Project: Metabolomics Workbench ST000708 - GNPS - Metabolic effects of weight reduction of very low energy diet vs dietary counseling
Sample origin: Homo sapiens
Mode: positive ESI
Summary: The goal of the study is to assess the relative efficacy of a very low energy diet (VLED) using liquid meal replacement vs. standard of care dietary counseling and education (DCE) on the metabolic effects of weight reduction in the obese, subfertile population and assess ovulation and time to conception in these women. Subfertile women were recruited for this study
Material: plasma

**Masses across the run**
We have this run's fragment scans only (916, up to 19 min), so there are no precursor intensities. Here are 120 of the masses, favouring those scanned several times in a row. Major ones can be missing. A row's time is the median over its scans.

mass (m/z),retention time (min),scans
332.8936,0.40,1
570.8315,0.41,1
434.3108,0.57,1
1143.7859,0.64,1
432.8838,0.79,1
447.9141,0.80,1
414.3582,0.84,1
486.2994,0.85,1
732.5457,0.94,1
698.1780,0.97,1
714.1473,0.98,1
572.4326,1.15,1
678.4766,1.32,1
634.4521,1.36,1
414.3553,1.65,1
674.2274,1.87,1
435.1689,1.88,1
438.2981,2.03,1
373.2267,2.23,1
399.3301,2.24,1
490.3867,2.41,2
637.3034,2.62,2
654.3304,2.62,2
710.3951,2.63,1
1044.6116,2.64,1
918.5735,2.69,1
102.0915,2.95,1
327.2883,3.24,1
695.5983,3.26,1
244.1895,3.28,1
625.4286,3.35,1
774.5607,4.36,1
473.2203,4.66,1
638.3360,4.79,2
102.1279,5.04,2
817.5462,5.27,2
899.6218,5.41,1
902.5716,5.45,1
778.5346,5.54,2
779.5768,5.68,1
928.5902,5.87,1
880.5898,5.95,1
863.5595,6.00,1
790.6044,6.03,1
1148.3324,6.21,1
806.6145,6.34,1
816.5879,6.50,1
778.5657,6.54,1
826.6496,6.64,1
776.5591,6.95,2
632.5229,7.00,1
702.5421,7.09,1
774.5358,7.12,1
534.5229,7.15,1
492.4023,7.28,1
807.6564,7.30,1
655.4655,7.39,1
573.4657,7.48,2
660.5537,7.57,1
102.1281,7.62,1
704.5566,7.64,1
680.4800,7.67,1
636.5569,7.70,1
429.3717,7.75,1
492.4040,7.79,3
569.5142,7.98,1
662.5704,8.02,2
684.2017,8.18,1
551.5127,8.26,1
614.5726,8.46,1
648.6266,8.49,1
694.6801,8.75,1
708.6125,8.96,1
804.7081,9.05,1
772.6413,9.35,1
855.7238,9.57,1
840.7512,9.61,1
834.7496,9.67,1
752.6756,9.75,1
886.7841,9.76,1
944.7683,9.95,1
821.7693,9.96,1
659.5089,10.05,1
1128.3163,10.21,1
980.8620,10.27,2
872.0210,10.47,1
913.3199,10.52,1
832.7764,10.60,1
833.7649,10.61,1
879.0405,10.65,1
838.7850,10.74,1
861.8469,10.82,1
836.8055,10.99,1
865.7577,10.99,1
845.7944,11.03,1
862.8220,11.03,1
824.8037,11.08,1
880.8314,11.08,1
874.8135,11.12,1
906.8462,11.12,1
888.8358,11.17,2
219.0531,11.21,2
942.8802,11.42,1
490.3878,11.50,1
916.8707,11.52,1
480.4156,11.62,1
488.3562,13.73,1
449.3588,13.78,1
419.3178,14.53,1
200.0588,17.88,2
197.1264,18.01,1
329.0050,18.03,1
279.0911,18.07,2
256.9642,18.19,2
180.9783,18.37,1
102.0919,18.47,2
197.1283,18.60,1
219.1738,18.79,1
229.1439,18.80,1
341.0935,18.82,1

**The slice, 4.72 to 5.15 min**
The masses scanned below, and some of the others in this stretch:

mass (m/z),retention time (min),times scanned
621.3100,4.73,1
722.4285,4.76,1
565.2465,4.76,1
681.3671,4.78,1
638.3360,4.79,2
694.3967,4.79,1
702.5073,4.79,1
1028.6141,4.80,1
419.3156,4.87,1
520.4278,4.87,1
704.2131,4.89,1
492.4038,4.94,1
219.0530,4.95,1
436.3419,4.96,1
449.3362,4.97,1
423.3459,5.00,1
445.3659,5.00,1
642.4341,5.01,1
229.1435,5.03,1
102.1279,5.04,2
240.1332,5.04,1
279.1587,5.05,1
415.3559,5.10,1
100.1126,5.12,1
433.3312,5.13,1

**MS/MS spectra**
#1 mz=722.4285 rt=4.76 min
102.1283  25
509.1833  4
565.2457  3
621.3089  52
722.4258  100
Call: Candidate ion formulas, none certain: C35H64NO14+, score 0.10. By mass alone: 102.1283 C6H16N+.

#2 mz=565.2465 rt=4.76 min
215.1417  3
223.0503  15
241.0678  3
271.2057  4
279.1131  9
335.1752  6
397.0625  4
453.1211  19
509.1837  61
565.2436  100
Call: Ion formula probably C29H43O7P2+.

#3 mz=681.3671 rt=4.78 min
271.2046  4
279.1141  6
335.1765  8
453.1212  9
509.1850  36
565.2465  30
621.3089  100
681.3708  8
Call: Candidate ion formulas, none certain: C30H58NaO15+, score 0.14.

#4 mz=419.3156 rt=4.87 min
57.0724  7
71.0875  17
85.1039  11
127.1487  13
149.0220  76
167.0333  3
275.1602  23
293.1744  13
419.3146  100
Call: Ion formula probably C26H43O4+. This ion alone may not settle the call.

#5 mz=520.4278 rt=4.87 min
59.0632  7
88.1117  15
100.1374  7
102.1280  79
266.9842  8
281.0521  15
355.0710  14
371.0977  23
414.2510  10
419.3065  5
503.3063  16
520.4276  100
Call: Candidate ion formulas, none certain: C32H59NO2P+, score 0.15. By mass alone: 102.1280 C6H16N+, 88.1117 C5H14N+.

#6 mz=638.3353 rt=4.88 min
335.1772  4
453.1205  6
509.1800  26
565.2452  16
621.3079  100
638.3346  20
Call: Assigned ions: 621.3079 C33H51O7P2+, 565.2452 C29H43O7P2+, 453.1205 C21H27O7P2+. Ion formula probably C33H54NO7P2+.
Ranked candidates for C33H50O7P2 [M+NH4]+:
  0.39 CC(C)(C)c1ccc(OP2OCC3(CO2)COP(=O)(Oc2ccc(C(C)(C)C)cc2C(C)(C)C)OC3)c(C(C)(C)C)c1
  0.61 something else

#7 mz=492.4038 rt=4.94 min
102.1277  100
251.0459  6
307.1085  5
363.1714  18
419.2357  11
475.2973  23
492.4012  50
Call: Ion formula probably C30H54NO4+. The call may need more than this one scan.

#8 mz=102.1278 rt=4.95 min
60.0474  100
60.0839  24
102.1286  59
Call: Ion formula probably C6H16N+. Some main peaks are unassigned, so the spectrum may be mixed.

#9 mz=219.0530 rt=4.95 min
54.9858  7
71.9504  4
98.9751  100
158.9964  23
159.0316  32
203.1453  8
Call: Reads as metal adduct ion.

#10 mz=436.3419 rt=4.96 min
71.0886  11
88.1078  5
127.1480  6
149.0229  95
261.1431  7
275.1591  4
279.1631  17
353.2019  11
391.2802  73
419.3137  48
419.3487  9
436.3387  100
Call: Ion C26H46NO4+, likely [M+NH4]+ of C26H42O4; structure open. A better scan would help confirm this.

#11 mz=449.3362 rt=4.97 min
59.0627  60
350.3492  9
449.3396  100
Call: Ion formula probably C29H46NaO2+. This ion alone may not settle the call.

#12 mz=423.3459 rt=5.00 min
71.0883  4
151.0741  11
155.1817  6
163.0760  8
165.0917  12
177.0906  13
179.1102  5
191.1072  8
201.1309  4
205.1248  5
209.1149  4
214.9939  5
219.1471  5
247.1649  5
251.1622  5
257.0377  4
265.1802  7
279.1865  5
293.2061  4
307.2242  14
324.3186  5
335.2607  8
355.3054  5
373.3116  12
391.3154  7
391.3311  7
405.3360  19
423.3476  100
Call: Ion formula probably C26H47O4+. A better scan would help confirm this.

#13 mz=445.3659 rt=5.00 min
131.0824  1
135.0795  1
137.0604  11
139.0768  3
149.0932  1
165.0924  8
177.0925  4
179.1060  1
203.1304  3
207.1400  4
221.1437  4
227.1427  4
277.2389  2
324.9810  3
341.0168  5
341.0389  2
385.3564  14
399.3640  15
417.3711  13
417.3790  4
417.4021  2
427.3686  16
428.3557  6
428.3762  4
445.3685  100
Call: Composition C29H49O3+; not identified further. A better scan would help confirm this.

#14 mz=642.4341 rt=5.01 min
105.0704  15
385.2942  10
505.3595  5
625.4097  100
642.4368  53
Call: Fragments: 625.4097 C38H57O7+, 105.0704 C8H9+. Ion formula probably C38H60NO7+.
Ranked candidates for C38H56O7 [M+NH4]+:
  0.10 CCCCCCCCCCCCCCCC(=O)OCC(O)C1OC(c2ccc(C)cc2)OC2COC(c3ccc(C)cc3)OC21 (in silico)
  0.90 something else

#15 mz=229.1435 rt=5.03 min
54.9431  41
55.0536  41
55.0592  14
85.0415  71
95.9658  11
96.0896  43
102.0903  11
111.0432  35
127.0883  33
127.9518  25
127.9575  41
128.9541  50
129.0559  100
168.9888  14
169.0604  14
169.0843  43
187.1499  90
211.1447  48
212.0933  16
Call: By mass alone: 55.0536 C4H7+.

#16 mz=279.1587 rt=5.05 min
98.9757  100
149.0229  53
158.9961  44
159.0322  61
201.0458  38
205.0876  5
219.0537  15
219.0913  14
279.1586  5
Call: Reads as calcium adduct ion (CaC10H27N2O4+).

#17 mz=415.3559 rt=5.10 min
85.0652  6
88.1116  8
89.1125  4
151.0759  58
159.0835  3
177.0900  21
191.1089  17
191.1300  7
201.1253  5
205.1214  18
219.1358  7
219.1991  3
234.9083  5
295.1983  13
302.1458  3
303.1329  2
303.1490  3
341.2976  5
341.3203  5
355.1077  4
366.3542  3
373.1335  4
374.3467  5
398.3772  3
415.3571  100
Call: Composition C28H47O2+; not identified further. A better scan would help confirm this.
Ranked candidates for C28H46O2 [M+H]+:
  0.12 CC(C)=CCCC(C)CCCC(C)CCCC1(C)CCc2cc(O)c(C)c(C)c2O1
  0.06 CC(C)=CCCC(C)CCCC(C)CCCC1(C)CCc2c(C)c(O)cc(C)c2O1
  0.82 something else

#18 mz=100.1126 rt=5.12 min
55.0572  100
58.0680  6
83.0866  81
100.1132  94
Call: Composition C6H14N+; not identified further.

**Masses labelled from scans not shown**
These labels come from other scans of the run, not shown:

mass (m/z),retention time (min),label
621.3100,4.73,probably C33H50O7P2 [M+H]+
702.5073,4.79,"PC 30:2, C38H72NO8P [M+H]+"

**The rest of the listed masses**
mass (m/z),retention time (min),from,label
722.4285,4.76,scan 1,unassigned
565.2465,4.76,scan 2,tentatively C29H43O7P2+
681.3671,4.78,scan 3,unassigned
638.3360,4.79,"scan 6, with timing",probably [M+NH4]+ of the molecule that gives 621.3100 (C33H50O7P2)
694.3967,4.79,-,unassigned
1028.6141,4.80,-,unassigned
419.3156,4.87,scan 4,tentatively C26H43O4+
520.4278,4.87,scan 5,unassigned
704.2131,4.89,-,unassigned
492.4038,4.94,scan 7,tentatively C30H54NO4+
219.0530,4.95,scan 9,probably a metal adduct ion
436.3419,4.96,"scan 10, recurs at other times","probably C26H42O4 [M+NH4]+ (perhaps background, or a peak's tail)"
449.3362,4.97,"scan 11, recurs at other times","tentatively C29H46NaO2+ (perhaps background, or a peak's tail)"
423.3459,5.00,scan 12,tentatively C26H47O4+
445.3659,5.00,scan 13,probably C29H49O3+
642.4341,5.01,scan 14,tentatively C38H60NO7+
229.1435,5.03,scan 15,unassigned
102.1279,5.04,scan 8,tentatively C6H16N+ (the spectrum may be mixed)
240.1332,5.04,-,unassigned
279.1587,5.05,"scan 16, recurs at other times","probably a calcium adduct ion (perhaps background, or a peak's tail)"
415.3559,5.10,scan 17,probably C28H47O2+
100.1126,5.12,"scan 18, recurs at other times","probably C6H14N+ (perhaps background, or a peak's tail)"
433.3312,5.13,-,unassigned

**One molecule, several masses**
- At 4.73 min, 2 masses probably come from one molecule, C33H50O7P2: 621.3100 [M+H]+ and 638.3360 [M+NH4]+.